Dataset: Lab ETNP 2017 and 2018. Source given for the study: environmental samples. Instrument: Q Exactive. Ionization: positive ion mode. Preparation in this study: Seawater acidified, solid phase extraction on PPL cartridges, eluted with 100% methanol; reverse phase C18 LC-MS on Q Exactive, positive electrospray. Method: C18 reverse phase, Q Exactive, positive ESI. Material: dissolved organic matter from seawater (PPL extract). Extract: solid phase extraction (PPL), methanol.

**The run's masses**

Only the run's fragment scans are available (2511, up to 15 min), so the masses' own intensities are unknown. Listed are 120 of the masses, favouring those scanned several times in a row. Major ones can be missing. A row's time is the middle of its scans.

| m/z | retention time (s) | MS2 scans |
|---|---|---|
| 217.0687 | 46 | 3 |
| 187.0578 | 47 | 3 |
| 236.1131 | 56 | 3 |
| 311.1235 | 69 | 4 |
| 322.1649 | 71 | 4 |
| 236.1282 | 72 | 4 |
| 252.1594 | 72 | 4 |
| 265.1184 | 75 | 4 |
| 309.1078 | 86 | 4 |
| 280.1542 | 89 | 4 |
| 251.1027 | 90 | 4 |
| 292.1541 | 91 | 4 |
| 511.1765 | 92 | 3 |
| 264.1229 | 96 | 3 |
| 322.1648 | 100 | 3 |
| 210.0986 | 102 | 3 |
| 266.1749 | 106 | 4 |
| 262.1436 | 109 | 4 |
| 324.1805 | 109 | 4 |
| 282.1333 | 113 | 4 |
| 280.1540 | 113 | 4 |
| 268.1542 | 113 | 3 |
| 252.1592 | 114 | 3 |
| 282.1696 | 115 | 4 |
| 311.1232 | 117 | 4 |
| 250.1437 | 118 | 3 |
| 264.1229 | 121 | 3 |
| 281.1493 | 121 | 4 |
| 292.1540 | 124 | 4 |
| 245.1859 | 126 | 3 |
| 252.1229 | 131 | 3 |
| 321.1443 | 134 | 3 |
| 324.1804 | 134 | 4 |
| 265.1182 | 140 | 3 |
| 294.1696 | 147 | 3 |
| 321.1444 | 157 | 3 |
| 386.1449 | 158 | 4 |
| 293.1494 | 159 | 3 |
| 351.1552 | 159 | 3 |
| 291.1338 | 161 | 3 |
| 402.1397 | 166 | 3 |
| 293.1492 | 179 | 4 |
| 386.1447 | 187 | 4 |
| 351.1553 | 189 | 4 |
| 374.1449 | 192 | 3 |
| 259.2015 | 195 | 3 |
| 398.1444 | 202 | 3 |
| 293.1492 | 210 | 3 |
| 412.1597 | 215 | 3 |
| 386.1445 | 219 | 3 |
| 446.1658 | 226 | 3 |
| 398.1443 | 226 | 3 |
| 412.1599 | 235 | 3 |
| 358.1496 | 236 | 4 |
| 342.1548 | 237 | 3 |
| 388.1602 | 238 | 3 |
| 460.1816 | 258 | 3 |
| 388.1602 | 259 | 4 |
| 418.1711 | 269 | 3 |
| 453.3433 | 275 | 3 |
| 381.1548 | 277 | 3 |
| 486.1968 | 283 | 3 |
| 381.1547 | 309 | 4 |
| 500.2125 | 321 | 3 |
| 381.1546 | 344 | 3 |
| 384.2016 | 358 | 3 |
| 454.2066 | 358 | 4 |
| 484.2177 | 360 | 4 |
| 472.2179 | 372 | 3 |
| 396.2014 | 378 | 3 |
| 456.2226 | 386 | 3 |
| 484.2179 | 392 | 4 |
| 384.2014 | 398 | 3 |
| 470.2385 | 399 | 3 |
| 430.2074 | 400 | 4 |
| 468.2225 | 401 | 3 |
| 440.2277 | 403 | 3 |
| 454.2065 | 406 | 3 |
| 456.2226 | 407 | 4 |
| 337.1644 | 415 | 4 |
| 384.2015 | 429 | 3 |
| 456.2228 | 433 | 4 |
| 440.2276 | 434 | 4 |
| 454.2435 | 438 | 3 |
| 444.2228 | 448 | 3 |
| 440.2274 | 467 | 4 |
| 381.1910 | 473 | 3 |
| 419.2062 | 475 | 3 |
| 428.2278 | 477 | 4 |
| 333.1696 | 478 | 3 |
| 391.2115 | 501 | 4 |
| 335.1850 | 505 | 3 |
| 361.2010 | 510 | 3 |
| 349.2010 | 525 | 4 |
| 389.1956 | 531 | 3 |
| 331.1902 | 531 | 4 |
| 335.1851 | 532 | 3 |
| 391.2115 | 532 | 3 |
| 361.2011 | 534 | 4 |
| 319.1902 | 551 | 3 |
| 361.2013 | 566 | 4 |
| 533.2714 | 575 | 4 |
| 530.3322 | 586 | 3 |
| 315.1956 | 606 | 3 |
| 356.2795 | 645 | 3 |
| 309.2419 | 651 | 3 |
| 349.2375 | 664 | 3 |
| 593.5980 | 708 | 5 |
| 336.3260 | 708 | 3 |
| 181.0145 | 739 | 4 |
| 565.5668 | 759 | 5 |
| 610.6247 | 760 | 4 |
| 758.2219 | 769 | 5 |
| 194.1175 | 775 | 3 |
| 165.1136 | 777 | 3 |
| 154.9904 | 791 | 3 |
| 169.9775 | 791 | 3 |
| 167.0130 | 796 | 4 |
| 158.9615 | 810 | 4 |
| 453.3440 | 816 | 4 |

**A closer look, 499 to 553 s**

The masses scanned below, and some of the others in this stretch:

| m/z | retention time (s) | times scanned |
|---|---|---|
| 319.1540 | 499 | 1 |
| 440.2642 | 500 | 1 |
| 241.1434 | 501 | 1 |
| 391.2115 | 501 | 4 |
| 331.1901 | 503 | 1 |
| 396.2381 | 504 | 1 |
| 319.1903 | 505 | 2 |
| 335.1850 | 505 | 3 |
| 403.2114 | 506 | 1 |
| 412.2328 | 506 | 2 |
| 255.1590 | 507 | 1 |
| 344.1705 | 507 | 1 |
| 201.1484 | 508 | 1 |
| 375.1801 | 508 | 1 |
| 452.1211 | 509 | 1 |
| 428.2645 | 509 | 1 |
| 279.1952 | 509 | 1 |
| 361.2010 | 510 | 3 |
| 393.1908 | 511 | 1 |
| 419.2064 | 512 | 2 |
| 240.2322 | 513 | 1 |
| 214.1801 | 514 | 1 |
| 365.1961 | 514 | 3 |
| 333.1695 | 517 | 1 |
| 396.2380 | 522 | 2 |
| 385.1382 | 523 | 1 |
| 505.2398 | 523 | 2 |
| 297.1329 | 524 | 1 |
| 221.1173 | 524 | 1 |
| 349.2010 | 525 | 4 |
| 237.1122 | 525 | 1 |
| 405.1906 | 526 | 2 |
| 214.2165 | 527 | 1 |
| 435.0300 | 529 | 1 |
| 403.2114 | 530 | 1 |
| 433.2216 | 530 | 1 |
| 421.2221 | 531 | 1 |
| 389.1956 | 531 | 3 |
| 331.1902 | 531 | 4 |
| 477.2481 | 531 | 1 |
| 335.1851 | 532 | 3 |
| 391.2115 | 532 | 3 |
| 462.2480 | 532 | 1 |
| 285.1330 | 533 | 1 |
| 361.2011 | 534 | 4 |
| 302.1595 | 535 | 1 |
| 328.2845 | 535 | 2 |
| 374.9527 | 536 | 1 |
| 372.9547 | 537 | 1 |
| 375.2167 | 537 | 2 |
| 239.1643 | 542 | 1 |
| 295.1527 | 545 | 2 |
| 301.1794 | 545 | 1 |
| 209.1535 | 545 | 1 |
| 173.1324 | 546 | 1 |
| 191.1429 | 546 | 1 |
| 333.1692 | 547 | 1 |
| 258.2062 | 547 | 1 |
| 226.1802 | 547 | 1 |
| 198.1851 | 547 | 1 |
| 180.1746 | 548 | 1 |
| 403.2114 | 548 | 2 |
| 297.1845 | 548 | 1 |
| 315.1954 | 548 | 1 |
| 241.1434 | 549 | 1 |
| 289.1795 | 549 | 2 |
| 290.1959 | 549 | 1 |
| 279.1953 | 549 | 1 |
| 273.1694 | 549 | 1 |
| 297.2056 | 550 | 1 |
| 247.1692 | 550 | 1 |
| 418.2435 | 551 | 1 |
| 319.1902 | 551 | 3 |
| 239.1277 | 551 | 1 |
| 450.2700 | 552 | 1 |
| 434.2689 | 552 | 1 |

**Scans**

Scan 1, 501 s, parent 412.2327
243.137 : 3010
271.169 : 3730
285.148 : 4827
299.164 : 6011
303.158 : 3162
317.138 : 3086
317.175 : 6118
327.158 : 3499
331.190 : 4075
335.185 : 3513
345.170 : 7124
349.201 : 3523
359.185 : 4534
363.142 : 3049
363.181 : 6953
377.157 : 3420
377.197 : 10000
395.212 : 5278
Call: Likely formula C21H30O7 ([M+NH4]+, ion C21H34NO7+).
Peaks:
- m/z 271.169 C18H23O2+
- m/z 285.148 C18H21O3+
- m/z 299.164 C19H23O3+
- m/z 303.158 C18H23O4+
- m/z 317.138 C18H21O5+
- m/z 317.175 C19H25O4+
- m/z 331.190 C20H27O4+
- m/z 335.185 C19H27O5+ (C2H7NO2 lost)
- m/z 345.170 C20H25O5+
- m/z 349.201 C20H29O5+ (CH5NO2 lost)
- m/z 359.185 C21H27O5+ (2 H2O + NH3 lost)
- m/z 363.181 C20H27O6+
- m/z 377.197 C21H29O6+ (H2O + NH3 lost)

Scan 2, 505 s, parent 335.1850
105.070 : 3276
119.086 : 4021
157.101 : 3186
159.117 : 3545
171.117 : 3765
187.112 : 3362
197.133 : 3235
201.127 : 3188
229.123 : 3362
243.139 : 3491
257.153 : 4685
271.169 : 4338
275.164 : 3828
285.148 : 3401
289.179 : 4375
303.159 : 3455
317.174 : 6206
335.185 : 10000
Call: Ion formula C19H27O5+; adduct and structure open.
Peaks:
- m/z 105.070 C8H9+
- m/z 119.086 C9H11+
- m/z 157.101 C12H13+
- m/z 159.117 C12H15+
- m/z 171.117 C13H15+
- m/z 187.112 C13H15O+
- m/z 197.133 C15H17+
- m/z 201.127 C14H17O+
- m/z 229.123 C15H17O2+
- m/z 243.139 C16H19O2+ (C3H8O3 lost)
- m/z 257.153 C17H21O2+ (C2H6O3 lost)
- m/z 271.169 C18H23O2+ (CH2O2 + H2O lost)
- m/z 275.164 C17H23O3+ (C2H4O2 lost)
- m/z 285.148 C18H21O3+
- m/z 289.179 C18H25O3+ (CH2O2 lost)
- m/z 303.159 C18H23O4+ (CH4O lost)
- m/z 317.174 C19H25O4+ (H2O lost)
- m/z 335.185 precursor

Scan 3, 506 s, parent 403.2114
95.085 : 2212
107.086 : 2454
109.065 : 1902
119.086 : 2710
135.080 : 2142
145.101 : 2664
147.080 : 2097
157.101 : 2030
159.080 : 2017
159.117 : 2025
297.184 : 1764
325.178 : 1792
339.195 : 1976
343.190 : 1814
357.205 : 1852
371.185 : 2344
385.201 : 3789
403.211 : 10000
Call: Ion formula C23H31O6+; adduct and structure open.
Peaks:
- m/z 95.085 C7H11+
- m/z 107.086 C8H11+
- m/z 109.065 C7H9O+
- m/z 119.086 C9H11+
- m/z 135.080 C9H11O+
- m/z 145.101 C11H13+
- m/z 147.080 C10H11O+
- m/z 157.101 C12H13+
- m/z 159.080 C11H11O+
- m/z 159.117 C12H15+
- m/z 297.184 C20H25O2+
- m/z 339.195 C22H27O3+ (CH2O2 + H2O lost)
- m/z 343.190 C21H27O4+ (C2H4O2 lost)
- m/z 357.205 C22H29O4+ (CH2O2 lost)
- m/z 371.185 C22H27O5+ (CH4O lost)
- m/z 385.201 C23H29O5+ (H2O lost)
- m/z 403.211 precursor

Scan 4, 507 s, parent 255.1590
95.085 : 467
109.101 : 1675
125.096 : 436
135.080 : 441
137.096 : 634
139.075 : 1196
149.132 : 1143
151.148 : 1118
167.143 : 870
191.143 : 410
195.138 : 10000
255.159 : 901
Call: Ion formula C14H23O4+; adduct and structure open.
Peaks:
- m/z 95.085 C7H11+
- m/z 109.101 C8H13+
- m/z 125.096 C8H13O+
- m/z 135.080 C9H11O+
- m/z 137.096 C9H13O+
- m/z 139.075 C8H11O2+
- m/z 149.132 C11H17+
- m/z 151.148 C11H19+
- m/z 167.143 C11H19O+ (C3H4O3 lost)
- m/z 191.143 C13H19O+ (CH2O2 + H2O lost)
- m/z 195.138 C12H19O2+ (C2H4O2 lost)
- m/z 255.159 precursor

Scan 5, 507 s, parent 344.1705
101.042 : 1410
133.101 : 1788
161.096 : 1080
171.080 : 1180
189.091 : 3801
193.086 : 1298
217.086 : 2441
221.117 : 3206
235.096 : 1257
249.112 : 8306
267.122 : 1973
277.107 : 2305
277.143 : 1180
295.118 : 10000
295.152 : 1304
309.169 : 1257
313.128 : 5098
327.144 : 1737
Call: Likely formula C16H22O7 ([M+NH4]+, ion C16H26NO7+).
Peaks:
- m/z 133.101 C10H13+
- m/z 161.096 C11H13O+
- m/z 171.080 C12H11O+
- m/z 189.091 C12H13O2+
- m/z 193.086 C11H13O3+
- m/z 217.086 C13H13O3+
- m/z 221.117 C13H17O3+
- m/z 235.096 C13H15O4+
- m/z 249.112 C14H17O4+
- m/z 267.122 C14H19O5+ (C2H7NO2 lost)
- m/z 277.107 C15H17O5+
- m/z 295.118 C15H19O6+
- m/z 313.128 C15H21O7+ (CH5N lost)
- m/z 327.144 C16H23O7+ (NH3 lost)

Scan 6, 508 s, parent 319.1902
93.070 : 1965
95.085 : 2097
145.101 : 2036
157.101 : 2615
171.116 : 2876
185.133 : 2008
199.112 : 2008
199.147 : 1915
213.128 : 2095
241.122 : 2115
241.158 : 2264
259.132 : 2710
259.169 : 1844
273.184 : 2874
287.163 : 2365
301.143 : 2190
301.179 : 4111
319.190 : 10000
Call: Ion formula C19H27O4+; adduct and structure open.
Peaks:
- m/z 93.070 C7H9+
- m/z 95.085 C7H11+
- m/z 145.101 C11H13+
- m/z 157.101 C12H13+
- m/z 171.116 C13H15+
- m/z 185.133 C14H17+
- m/z 199.112 C14H15O+
- m/z 199.147 C15H19+
- m/z 213.128 C15H17O+
- m/z 241.122 C16H17O2+
- m/z 241.158 C17H21O+ (C2H6O3 lost)
- m/z 259.132 C16H19O3+ (C3H8O lost)
- m/z 259.169 C17H23O2+ (C2H4O2 lost)
- m/z 273.184 C18H25O2+ (CH2O2 lost)
- m/z 287.163 C18H23O3+ (CH4O lost)
- m/z 301.179 C19H25O3+ (H2O lost)
- m/z 319.190 precursor

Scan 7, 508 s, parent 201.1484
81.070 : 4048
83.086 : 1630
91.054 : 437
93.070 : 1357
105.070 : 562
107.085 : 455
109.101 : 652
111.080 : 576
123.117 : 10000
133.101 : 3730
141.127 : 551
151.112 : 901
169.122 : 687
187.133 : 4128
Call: Likely formula C11H20O3 ([M+H]+, ion C11H21O3+). Class: Fatty Acyls.
Peaks:
- m/z 81.070 C6H9+
- m/z 83.086 C6H11+
- m/z 91.054 C7H7+
- m/z 93.070 C7H9+
- m/z 105.070 C8H9+
- m/z 107.085 C8H11+
- m/z 109.101 C8H13+ (C3H8O3 lost)
- m/z 111.080 C7H11O+ (C4H10O2 lost)
- m/z 123.117 C9H15+ (C2H6O3 lost)
- m/z 133.101 C10H13+
- m/z 141.127 C9H17O+ (C2H4O2 lost)
- m/z 151.112 C10H15O+
- m/z 169.122 C10H17O2+ (CH4O lost)
- m/z 187.133 C10H19O3+ (CH2 lost)
Structure candidates for C11H20O3 [M+H]+, most likely first:
- 0.43 Methyl 9-oxodecanoate, COC(=O)CCCCCCCC(C)=O
- 0.05 methyl (2S,4S,6R)-2,4,6-trimethyl-7-oxoheptanoate, COC(=O)C(C)CC(C)CC(C)C=O
- 0.52 other

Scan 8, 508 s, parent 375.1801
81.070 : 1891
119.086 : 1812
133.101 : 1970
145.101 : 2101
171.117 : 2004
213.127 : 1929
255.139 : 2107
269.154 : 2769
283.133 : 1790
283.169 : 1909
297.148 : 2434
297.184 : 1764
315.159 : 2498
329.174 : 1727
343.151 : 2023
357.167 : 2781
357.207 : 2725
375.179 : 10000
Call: Ion formula C21H27O6+; adduct and structure open.
Peaks:
- m/z 81.070 C6H9+
- m/z 119.086 C9H11+
- m/z 133.101 C10H13+
- m/z 145.101 C11H13+
- m/z 171.117 C13H15+
- m/z 213.127 C15H17O+
- m/z 255.139 C17H19O2+
- m/z 269.154 C18H21O2+
- m/z 283.133 C18H19O3+ (C3H8O3 lost)
- m/z 283.169 C19H23O2+ (C2H4O4 lost)
- m/z 297.148 C19H21O3+ (C2H6O3 lost)
- m/z 297.184 C20H25O2+ (CH2O4 lost)
- m/z 315.159 C19H23O4+ (C2H4O2 lost)
- m/z 329.174 C20H25O4+ (CH2O2 lost)
- m/z 375.179 precursor

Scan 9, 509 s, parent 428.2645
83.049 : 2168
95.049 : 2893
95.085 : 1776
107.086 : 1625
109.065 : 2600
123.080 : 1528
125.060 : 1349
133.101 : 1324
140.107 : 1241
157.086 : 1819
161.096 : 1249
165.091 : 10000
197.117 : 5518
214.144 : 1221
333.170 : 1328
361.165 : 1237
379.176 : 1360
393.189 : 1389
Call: Likely formula C22H37NO7 ([M+H]+, ion C22H38NO7+).
Peaks:
- m/z 83.049 C5H7O+
- m/z 95.049 C6H7O+
- m/z 95.085 C7H11+
- m/z 107.086 C8H11+
- m/z 109.065 C7H9O+
- m/z 123.080 C8H11O+
- m/z 125.060 C7H9O2+
- m/z 133.101 C10H13+
- m/z 140.107 C8H14NO+
- m/z 157.086 C8H13O3+
- m/z 161.096 C11H13O+
- m/z 165.091 C10H13O2+
- m/z 197.117 C11H17O3+
- m/z 214.144 C11H20NO3+
- m/z 333.170 C19H25O5+

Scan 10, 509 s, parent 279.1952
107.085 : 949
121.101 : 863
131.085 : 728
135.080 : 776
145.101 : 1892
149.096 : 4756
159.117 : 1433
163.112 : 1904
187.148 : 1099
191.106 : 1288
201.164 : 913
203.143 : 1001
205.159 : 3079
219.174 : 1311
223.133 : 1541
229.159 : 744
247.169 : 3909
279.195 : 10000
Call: Ion formula C17H27O3+; adduct and structure open.
Peaks:
- m/z 107.085 C8H11+
- m/z 121.101 C9H13+
- m/z 131.085 C10H11+
- m/z 135.080 C9H11O+
- m/z 145.101 C11H13+
- m/z 149.096 C10H13O+
- m/z 159.117 C12H15+
- m/z 163.112 C11H15O+
- m/z 187.148 C14H19+ (C3H8O3 lost)
- m/z 191.106 C12H15O2+ (C5H12O lost)
- m/z 201.164 C15H21+ (C2H6O3 lost)
- m/z 203.143 C14H19O+ (C3H8O2 lost)
- m/z 205.159 C14H21O+ (C3H6O2 lost)
- m/z 219.174 C15H23O+ (C2H4O2 lost)
- m/z 223.133 C13H19O3+ (C4H8 lost)
- m/z 229.159 C16H21O+
- m/z 247.169 C16H23O2+ (CH4O lost)
- m/z 279.195 precursor

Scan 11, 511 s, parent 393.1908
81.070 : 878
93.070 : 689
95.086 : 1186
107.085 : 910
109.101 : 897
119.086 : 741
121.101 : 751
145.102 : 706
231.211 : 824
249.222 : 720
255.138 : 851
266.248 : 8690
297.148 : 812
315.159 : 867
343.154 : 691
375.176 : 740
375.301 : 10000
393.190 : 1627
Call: Best ion formula, uncertain: C21H29O7+. Much of the strong signal is not assigned to this ion.

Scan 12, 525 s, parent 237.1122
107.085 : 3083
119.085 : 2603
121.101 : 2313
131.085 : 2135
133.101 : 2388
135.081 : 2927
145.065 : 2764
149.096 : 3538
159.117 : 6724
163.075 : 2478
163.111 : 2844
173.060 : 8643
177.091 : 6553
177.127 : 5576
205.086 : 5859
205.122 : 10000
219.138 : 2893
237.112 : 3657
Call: Ion formula C13H17O4+; adduct and structure open.
Peaks:
- m/z 107.085 C8H11+
- m/z 119.085 C9H11+
- m/z 121.101 C9H13+
- m/z 131.085 C10H11+
- m/z 133.101 C10H13+
- m/z 135.081 C9H11O+
- m/z 145.065 C10H9O+ (C3H8O3 lost)
- m/z 149.096 C10H13O+ (C3H4O3 lost)
- m/z 159.117 C12H15+ (CH2O4 lost)
- m/z 163.075 C10H11O2+ (C3H6O2 lost)
- m/z 163.111 C11H15O+ (C2H2O3 lost)
- m/z 173.060 C11H9O2+
- m/z 177.091 C11H13O2+ (C2H4O2 lost)
- m/z 205.086 C12H13O3+ (CH4O lost)
- m/z 237.112 precursor

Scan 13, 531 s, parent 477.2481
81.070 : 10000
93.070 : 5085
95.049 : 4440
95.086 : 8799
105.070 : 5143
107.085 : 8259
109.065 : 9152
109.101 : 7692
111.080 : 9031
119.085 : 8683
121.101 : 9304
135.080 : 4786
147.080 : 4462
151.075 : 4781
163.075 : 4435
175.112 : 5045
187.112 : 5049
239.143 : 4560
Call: Ion formula C26H37O8+; adduct and structure open.
Peaks:
- m/z 81.070 C6H9+
- m/z 93.070 C7H9+
- m/z 95.049 C6H7O+
- m/z 95.086 C7H11+
- m/z 105.070 C8H9+
- m/z 107.085 C8H11+
- m/z 109.065 C7H9O+
- m/z 109.101 C8H13+
- m/z 111.080 C7H11O+
- m/z 119.085 C9H11+
- m/z 121.101 C9H13+
- m/z 135.080 C9H11O+
- m/z 147.080 C10H11O+
- m/z 151.075 C9H11O2+
- m/z 163.075 C10H11O2+
- m/z 175.112 C12H15O+
- m/z 187.112 C13H15O+
- m/z 239.143 C17H19O+

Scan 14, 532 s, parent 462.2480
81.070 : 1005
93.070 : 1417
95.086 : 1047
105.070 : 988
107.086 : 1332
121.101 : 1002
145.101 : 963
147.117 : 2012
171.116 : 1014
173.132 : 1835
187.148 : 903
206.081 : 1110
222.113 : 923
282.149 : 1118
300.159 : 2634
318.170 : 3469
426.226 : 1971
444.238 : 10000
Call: Likely formula C25H35NO7 ([M+H]+, ion C25H36NO7+).
Peaks:
- m/z 81.070 C6H9+
- m/z 93.070 C7H9+
- m/z 95.086 C7H11+
- m/z 105.070 C8H9+
- m/z 107.086 C8H11+
- m/z 121.101 C9H13+
- m/z 145.101 C11H13+
- m/z 147.117 C11H15+
- m/z 171.116 C13H15+
- m/z 173.132 C13H17+
- m/z 187.148 C14H19+
- m/z 206.081 C11H12NO3+
- m/z 222.113 C12H16NO3+
- m/z 282.149 C18H20NO2+
- m/z 300.159 C18H22NO3+
- m/z 318.170 C18H24NO4+
- m/z 426.226 C25H32NO5+ (2 H2O lost)
- m/z 444.238 C25H34NO6+ (H2O lost)

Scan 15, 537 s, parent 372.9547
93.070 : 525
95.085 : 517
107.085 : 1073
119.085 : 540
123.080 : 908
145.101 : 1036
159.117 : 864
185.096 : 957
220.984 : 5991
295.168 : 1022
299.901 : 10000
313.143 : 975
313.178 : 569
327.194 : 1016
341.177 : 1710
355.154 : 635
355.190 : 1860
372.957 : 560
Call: Likely formula C13H14Br2N2O ([M+H]+, ion C13H15Br2N2O+). Class: Indoles and derivatives.
Peaks:
- m/z 93.070 C7H9+
- m/z 95.085 C7H11+
- m/z 107.085 C8H11+
- m/z 119.085 C9H11+
- m/z 123.080 C8H11O+
- m/z 145.101 C11H13+
- m/z 159.117 C12H15+
- m/z 185.096 C13H13O+
- m/z 220.984 C10H8BrN+•
- m/z 299.901 C10H8Br2N+ (C3H7NO lost)
- m/z 372.957 precursor

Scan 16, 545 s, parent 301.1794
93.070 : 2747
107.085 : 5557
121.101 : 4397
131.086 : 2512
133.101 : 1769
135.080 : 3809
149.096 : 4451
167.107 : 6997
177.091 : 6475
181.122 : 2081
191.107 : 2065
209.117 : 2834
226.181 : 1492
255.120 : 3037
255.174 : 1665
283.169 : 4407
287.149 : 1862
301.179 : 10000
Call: Ion formula C19H25O3+; adduct and structure open.
Peaks:
- m/z 93.070 C7H9+
- m/z 107.085 C8H11+
- m/z 121.101 C9H13+
- m/z 131.086 C10H11+
- m/z 133.101 C10H13+
- m/z 135.080 C9H11O+
- m/z 149.096 C10H13O+
- m/z 167.107 C10H15O2+
- m/z 177.091 C11H13O2+
- m/z 181.122 C11H17O2+
- m/z 191.107 C12H15O2+
- m/z 209.117 C12H17O3+ (C7H8 lost)
- m/z 255.174 C18H23O+ (CH2O2 lost)
- m/z 283.169 C19H23O2+ (H2O lost)
- m/z 301.179 precursor

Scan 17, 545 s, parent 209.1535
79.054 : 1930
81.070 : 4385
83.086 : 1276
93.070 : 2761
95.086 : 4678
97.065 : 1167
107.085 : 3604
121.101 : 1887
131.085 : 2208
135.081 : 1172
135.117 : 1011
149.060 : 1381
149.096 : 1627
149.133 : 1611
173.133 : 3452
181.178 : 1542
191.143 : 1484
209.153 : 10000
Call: Ion formula C13H21O2+; adduct and structure open.
Peaks:
- m/z 79.054 C6H7+
- m/z 81.070 C6H9+
- m/z 83.086 C6H11+
- m/z 93.070 C7H9+
- m/z 95.086 C7H11+
- m/z 97.065 C6H9O+
- m/z 107.085 C8H11+
- m/z 121.101 C9H13+ (C4H8O2 lost)
- m/z 131.085 C10H11+
- m/z 135.081 C9H11O+ (C4H10O lost)
- m/z 135.117 C10H15+ (C3H6O2 lost)
- m/z 149.096 C10H13O+ (C3H8O lost)
- m/z 149.133 C11H17+ (C2H4O2 lost)
- m/z 173.133 C13H17+ (2 H2O lost)
- m/z 191.143 C13H19O+ (H2O lost)
- m/z 209.153 precursor

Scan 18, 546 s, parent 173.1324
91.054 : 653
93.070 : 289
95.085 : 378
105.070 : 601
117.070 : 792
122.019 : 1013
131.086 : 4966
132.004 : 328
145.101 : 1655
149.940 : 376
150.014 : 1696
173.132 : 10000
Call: Ion formula C13H17+; adduct and structure open.
Peaks:
- m/z 91.054 C7H7+ (C6H10 lost)
- m/z 93.070 C7H9+ (C6H8 lost)
- m/z 95.085 C7H11+ (C6H6 lost)
- m/z 105.070 C8H9+ (C5H8 lost)
- m/z 117.070 C9H9+ (C4H8 lost)
- m/z 131.086 C10H11+ (C3H6 lost)
- m/z 145.101 C11H13+ (C2H4 lost)
- m/z 173.132 precursor

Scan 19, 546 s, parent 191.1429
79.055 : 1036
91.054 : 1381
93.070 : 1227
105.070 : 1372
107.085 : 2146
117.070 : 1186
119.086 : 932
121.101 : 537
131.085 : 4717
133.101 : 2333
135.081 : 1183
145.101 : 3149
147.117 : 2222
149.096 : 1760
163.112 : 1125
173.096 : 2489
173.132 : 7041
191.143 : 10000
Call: Ion formula C13H19O+; adduct and structure open.
Peaks:
- m/z 79.055 C6H7+
- m/z 91.054 C7H7+
- m/z 93.070 C7H9+ (C6H10O lost)
- m/z 105.070 C8H9+ (C5H10O lost)
- m/z 107.085 C8H11+ (C5H8O lost)
- m/z 117.070 C9H9+ (C4H10O lost)
- m/z 119.086 C9H11+ (C4H8O lost)
- m/z 121.101 C9H13+ (C4H6O lost)
- m/z 131.085 C10H11+ (C3H8O lost)
- m/z 133.101 C10H13+ (C3H6O lost)
- m/z 135.081 C9H11O+ (C4H8 lost)
- m/z 145.101 C11H13+ (C2H6O lost)
- m/z 147.117 C11H15+ (C2H4O lost)
- m/z 149.096 C10H13O+ (C3H6 lost)
- m/z 163.112 C11H15O+ (C2H4 lost)
- m/z 173.132 C13H17+ (H2O lost)
- m/z 191.143 precursor

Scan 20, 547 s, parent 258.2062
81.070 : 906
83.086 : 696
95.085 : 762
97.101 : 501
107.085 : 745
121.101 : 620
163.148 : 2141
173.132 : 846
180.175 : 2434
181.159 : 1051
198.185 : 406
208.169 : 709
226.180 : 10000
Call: Ion formula C14H28NO3+; adduct and structure open. Class: Fatty Acyls.
Peaks:
- m/z 81.070 C6H9+
- m/z 83.086 C6H11+
- m/z 95.085 C7H11+
- m/z 97.101 C7H13+
- m/z 107.085 C8H11+
- m/z 121.101 C9H13+
- m/z 163.148 C12H19+
- m/z 173.132 C13H17+
- m/z 180.175 C12H22N+ (C2H6O3 lost)
- m/z 181.159 C12H21O+ (C2H7NO2 lost)
- m/z 198.185 C12H24NO+ (C2H4O2 lost)
- m/z 208.169 C13H22NO+
- m/z 226.180 C13H24NO2+ (CH4O lost)

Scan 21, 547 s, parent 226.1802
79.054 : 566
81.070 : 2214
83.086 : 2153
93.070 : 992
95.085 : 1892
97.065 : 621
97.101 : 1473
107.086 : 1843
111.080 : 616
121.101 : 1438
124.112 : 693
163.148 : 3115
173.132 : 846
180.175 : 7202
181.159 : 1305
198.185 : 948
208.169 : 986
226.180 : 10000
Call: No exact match. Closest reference: Brassylic acid, O=C(O)CCCCCCCCCCCC(=O)O ([M+H-H2O]+ 227.1642), shifted by -0.9840 (+HN -O). That gives C13H24NO2+. Most simply O replaced by NH (such as acid to amide), position undetermined. The scaffold is a hypothesis.
Peaks:
- m/z 79.054 C6H7+
- m/z 81.070 C6H9+
- m/z 83.086 C6H11+
- m/z 93.070 C7H9+
- m/z 95.085 C7H11+
- m/z 97.065 C6H9O+
- m/z 97.101 C7H13+
- m/z 107.086 C8H11+
- m/z 111.080 C7H11O+
- m/z 121.101 C9H13+
- m/z 124.112 C8H14N+
- m/z 163.148 C12H19+ (CH5NO2 lost)
- m/z 173.132 C13H17+ (2 H2O + NH3 lost)
- m/z 180.175 C12H22N+ (CH2O2 lost)
- m/z 181.159 C12H21O+ (CH3NO lost)
- m/z 208.169 C13H22NO+ (H2O lost)
- m/z 226.180 precursor

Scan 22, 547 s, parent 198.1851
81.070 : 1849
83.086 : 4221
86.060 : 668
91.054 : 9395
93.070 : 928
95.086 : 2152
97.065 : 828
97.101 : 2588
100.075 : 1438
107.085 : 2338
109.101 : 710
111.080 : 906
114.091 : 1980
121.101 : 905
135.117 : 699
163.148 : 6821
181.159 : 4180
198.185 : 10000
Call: Ion formula C12H24NO+; adduct and structure open.
Peaks:
- m/z 81.070 C6H9+
- m/z 83.086 C6H11+
- m/z 86.060 C4H8NO+
- m/z 91.054 C7H7+
- m/z 93.070 C7H9+
- m/z 95.086 C7H11+
- m/z 97.065 C6H9O+
- m/z 97.101 C7H13+
- m/z 100.075 C5H10NO+ (C7H14 lost)
- m/z 107.085 C8H11+
- m/z 109.101 C8H13+ (C4H11NO lost)
- m/z 111.080 C7H11O+ (C5H13N lost)
- m/z 114.091 C6H12NO+ (C6H12 lost)
- m/z 121.101 C9H13+
- m/z 135.117 C10H15+
- m/z 163.148 C12H19+ (H2O + NH3 lost)
- m/z 181.159 C12H21O+ (NH3 lost)
- m/z 198.185 precursor

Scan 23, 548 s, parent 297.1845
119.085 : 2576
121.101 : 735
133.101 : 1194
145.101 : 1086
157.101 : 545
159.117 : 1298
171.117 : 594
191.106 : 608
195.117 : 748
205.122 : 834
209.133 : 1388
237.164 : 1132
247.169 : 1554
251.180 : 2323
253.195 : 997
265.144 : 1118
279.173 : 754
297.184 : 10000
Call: Ion formula C20H25O2+; adduct and structure open.
Peaks:
- m/z 119.085 C9H11+
- m/z 121.101 C9H13+
- m/z 133.101 C10H13+
- m/z 145.101 C11H13+
- m/z 157.101 C12H13+
- m/z 159.117 C12H15+
- m/z 171.117 C13H15+
- m/z 191.106 C12H15O2+
- m/z 195.117 C15H15+
- m/z 205.122 C13H17O2+ (C7H8 lost)
- m/z 209.133 C16H17+ (C4H8O2 lost)
- m/z 237.164 C18H21+ (C2H4O2 lost)
- m/z 247.169 C16H23O2+ (C4H2 lost)
- m/z 251.180 C19H23+ (CH2O2 lost)
- m/z 253.195 C19H25+ (CO2 lost)
- m/z 297.184 precursor

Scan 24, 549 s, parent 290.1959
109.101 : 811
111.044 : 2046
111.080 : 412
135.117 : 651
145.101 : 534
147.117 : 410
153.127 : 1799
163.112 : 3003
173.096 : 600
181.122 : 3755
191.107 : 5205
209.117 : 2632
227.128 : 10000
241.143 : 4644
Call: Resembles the [M+NH4]+ spectrum of 4-Oxododecanedioic acid (O=C(O)CCCCCCCC(=O)CCC(=O)O, m/z 262.1649); the precursor differs by +C2H4. That gives C14H24O5 ([M+NH4]+). The link is tentative.
Peaks:
- m/z 109.101 C8H13+
- m/z 111.044 C6H7O2+
- m/z 111.080 C7H11O+
- m/z 135.117 C10H15+
- m/z 145.101 C11H13+
- m/z 147.117 C11H15+
- m/z 153.127 C10H17O+
- m/z 163.112 C11H15O+
- m/z 173.096 C12H13O+
- m/z 181.122 C11H17O2+
- m/z 191.107 C12H15O2+
- m/z 209.117 C12H17O3+
- m/z 227.128 C12H19O4+

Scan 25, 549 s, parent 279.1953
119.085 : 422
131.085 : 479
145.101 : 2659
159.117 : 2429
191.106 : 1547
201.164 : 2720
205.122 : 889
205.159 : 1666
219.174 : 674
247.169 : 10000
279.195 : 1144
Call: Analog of Methyl jasmonate (CCC=CCC1C(=O)CCC1CC(=O)OC); mass difference +54.0470, +C4H6. That gives C17H26O3 ([M+H]+). Treat the relationship as a lead only.
Peaks:
- m/z 119.085 C9H11+
- m/z 131.085 C10H11+
- m/z 145.101 C11H13+
- m/z 159.117 C12H15+
- m/z 191.106 C12H15O2+ (C5H12O lost)
- m/z 201.164 C15H21+ (C2H6O3 lost)
- m/z 205.122 C13H17O2+ (C4H10O lost)
- m/z 205.159 C14H21O+ (C3H6O2 lost)
- m/z 219.174 C15H23O+ (C2H4O2 lost)
- m/z 247.169 C16H23O2+ (CH4O lost)
- m/z 279.195 precursor

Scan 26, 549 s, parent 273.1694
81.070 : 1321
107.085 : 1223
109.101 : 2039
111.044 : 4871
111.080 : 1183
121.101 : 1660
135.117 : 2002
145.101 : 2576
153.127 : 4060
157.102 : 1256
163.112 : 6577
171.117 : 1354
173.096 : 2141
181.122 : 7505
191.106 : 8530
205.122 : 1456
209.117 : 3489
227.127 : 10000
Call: Comes out with scan 24, and the two masses fit one molecule, C14H24O5, as [M+NH4]+ there and [M+H]+ here. That would make the ion C14H25O5+.
Peaks:
- m/z 81.070 C6H9+
- m/z 107.085 C8H11+
- m/z 109.101 C8H13+
- m/z 111.044 C6H7O2+
- m/z 111.080 C7H11O+
- m/z 121.101 C9H13+
- m/z 135.117 C10H15+
- m/z 145.101 C11H13+
- m/z 153.127 C10H17O+
- m/z 157.102 C12H13+
- m/z 163.112 C11H15O+
- m/z 171.117 C13H15+
- m/z 173.096 C12H13O+
- m/z 181.122 C11H17O2+ (C3H8O3 lost)
- m/z 191.106 C12H15O2+
- m/z 205.122 C13H17O2+
- m/z 209.117 C12H17O3+
- m/z 227.127 C12H19O4+ (C2H6O lost)

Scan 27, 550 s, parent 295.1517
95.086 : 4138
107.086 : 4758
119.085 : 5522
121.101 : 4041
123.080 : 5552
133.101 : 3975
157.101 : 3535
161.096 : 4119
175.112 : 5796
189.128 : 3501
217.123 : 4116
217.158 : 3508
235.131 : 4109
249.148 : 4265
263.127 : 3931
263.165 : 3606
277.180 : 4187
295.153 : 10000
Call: Likely formula C14H24O5 ([M+Na]+, ion C14H24NaO5+). Another ion of the same compound would help confirm this.
Peaks:
- m/z 95.086 C7H11+
- m/z 107.086 C8H11+
- m/z 119.085 C9H11+
- m/z 121.101 C9H13+
- m/z 123.080 C8H11O+
- m/z 133.101 C10H13+
- m/z 157.101 C12H13+
- m/z 161.096 C11H13O+
- m/z 175.112 C12H15O+
- m/z 189.128 C13H17O+
- m/z 217.123 C14H17O2+
- m/z 235.131 C12H20NaO3+ (C2H4O2 lost)
- m/z 295.153 precursor

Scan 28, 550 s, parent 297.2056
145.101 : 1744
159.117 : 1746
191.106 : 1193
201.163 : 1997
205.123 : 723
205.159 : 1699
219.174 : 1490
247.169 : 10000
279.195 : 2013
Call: Ion formula C17H29O4+; adduct and structure open.
Peaks:
- m/z 145.101 C11H13+
- m/z 159.117 C12H15+
- m/z 201.163 C15H21+
- m/z 205.159 C14H21O+ (C3H8O3 lost)
- m/z 219.174 C15H23O+ (C2H6O3 lost)
- m/z 247.169 C16H23O2+
- m/z 279.195 C17H27O3+ (H2O lost)

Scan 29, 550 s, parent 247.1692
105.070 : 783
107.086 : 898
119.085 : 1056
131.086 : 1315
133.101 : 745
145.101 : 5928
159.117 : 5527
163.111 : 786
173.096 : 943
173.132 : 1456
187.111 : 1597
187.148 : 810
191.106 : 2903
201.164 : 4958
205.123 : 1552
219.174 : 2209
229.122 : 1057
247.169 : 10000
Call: Ion formula C16H23O2+; adduct and structure open.
Peaks:
- m/z 105.070 C8H9+
- m/z 107.086 C8H11+
- m/z 119.085 C9H11+
- m/z 131.086 C10H11+
- m/z 133.101 C10H13+
- m/z 145.101 C11H13+
- m/z 159.117 C12H15+ (C4H8O2 lost)
- m/z 163.111 C11H15O+ (C5H8O lost)
- m/z 173.096 C12H13O+ (C4H10O lost)
- m/z 173.132 C13H17+ (C3H6O2 lost)
- m/z 187.111 C13H15O+ (C3H8O lost)
- m/z 187.148 C14H19+ (C2H4O2 lost)
- m/z 191.106 C12H15O2+ (C4H8 lost)
- m/z 201.164 C15H21+ (CH2O2 lost)
- m/z 205.123 C13H17O2+ (C3H6 lost)
- m/z 219.174 C15H23O+ (CO lost)
- m/z 247.169 precursor

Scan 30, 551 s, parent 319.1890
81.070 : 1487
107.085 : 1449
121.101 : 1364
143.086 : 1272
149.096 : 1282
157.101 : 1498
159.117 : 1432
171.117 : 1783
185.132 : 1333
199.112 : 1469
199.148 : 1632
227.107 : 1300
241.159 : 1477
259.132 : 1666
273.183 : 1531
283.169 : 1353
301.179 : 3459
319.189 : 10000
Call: Ion formula C19H27O4+; adduct and structure open.
Peaks:
- m/z 81.070 C6H9+
- m/z 107.085 C8H11+
- m/z 121.101 C9H13+
- m/z 143.086 C11H11+
- m/z 149.096 C10H13O+
- m/z 157.101 C12H13+
- m/z 159.117 C12H15+
- m/z 171.117 C13H15+
- m/z 185.132 C14H17+
- m/z 199.112 C14H15O+
- m/z 199.148 C15H19+
- m/z 241.159 C17H21O+ (C2H6O3 lost)
- m/z 259.132 C16H19O3+ (C3H8O lost)
- m/z 283.169 C19H23O2+ (2 H2O lost)
- m/z 301.179 C19H25O3+ (H2O lost)
- m/z 319.189 precursor

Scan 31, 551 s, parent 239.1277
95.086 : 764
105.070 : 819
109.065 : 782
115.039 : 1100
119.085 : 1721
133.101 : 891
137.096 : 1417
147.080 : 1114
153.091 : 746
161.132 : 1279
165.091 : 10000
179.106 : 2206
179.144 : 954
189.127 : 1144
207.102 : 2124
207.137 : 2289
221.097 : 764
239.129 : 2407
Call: Likely formula C13H18O4 ([M+H]+, ion C13H19O4+).
Peaks:
- m/z 95.086 C7H11+
- m/z 105.070 C8H9+
- m/z 109.065 C7H9O+
- m/z 115.039 C5H7O3+
- m/z 119.085 C9H11+
- m/z 133.101 C10H13+
- m/z 137.096 C9H13O+
- m/z 147.080 C10H11O+ (C3H8O3 lost)
- m/z 153.091 C9H13O2+ (C4H6O2 lost)
- m/z 161.132 C12H17+ (CH2O4 lost)
- m/z 165.091 C10H13O2+ (C3H6O2 lost)
- m/z 179.106 C11H15O2+ (C2H4O2 lost)
- m/z 207.102 C12H15O3+ (CH4O lost)
- m/z 239.129 precursor

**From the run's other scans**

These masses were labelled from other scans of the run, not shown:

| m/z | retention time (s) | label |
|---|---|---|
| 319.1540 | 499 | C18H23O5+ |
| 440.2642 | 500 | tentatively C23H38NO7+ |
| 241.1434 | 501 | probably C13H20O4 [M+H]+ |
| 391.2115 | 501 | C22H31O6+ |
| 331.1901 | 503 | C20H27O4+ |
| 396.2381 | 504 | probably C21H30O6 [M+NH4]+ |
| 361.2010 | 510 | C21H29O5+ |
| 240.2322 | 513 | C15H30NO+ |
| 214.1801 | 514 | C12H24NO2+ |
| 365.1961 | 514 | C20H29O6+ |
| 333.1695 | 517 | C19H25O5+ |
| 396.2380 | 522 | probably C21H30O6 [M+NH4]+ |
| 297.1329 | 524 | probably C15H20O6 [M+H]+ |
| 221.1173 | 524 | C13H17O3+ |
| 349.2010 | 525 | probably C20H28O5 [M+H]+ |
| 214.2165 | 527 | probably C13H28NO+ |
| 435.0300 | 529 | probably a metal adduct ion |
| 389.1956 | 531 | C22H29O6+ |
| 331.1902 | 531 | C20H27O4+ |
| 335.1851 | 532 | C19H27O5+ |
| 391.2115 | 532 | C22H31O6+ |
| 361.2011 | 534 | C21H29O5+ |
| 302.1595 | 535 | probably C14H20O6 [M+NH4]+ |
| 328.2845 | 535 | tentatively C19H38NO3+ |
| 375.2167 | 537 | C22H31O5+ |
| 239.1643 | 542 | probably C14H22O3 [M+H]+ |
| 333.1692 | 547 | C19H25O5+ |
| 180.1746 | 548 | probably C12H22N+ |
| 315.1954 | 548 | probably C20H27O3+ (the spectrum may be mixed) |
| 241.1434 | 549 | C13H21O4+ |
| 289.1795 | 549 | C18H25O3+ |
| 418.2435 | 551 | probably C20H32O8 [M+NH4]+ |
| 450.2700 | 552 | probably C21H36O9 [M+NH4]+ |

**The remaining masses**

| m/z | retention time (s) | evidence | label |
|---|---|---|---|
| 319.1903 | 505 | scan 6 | C19H27O4+ |
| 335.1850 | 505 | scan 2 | C19H27O5+ |
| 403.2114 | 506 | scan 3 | C23H31O6+ |
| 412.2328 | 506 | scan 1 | probably C21H30O7 [M+NH4]+ |
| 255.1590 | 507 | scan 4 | C14H23O4+ |
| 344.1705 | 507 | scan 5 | probably C16H22O7 [M+NH4]+ |
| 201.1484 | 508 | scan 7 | probably C11H20O3 [M+H]+ |
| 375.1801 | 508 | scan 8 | C21H27O6+ |
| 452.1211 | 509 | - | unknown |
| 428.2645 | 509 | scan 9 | probably C22H37NO7 [M+H]+ |
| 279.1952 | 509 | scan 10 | C17H27O3+ |
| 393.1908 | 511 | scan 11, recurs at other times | tentatively C21H29O7+ (the spectrum may be mixed) (perhaps background, or a peak's tail) |
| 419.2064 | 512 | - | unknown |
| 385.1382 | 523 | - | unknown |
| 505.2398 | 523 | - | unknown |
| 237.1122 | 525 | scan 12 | C13H17O4+ |
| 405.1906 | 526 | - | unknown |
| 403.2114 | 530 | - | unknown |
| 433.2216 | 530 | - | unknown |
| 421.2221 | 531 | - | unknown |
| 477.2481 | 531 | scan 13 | C26H37O8+ |
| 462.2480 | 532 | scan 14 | probably C25H35NO7 [M+H]+ |
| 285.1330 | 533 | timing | probably [M+H]+ of the molecule that gives 302.1595 (C14H20O6) |
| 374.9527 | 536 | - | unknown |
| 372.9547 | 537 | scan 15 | probably C13H14Br2N2O [M+H]+ |
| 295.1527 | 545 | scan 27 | probably C14H24O5 [M+Na]+ |
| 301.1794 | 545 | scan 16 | C19H25O3+ |
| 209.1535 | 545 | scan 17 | C13H21O2+ |
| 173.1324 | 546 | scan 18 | C13H17+ |
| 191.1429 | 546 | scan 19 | C13H19O+ |
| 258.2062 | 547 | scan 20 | C14H28NO3+ |
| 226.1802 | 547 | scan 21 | C13H24NO2+ |
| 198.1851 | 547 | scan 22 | C12H24NO+ |
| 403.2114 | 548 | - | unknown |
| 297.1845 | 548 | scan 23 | C20H25O2+ |
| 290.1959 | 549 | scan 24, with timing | probably [M+NH4]+ of the molecule that gives 273.1694 (C14H24O5) |
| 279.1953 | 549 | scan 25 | probably C17H26O3 [M+H]+ |
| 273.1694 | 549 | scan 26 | probably C14H24O5 [M+H]+ |
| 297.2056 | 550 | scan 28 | C17H29O4+ |
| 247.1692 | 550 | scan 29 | C16H23O2+ |
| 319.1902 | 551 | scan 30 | C19H27O4+ |
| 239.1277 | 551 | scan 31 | probably C13H18O4 [M+H]+ |
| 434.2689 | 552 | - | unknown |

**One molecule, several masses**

- At 535 s, 2 masses probably come from one molecule, C14H20O6: 302.1595 [M+NH4]+ and 285.1330 [M+H]+.
- At 549 s, 2 masses probably come from one molecule, C14H24O5: 273.1694 [M+H]+ and 290.1959 [M+NH4]+.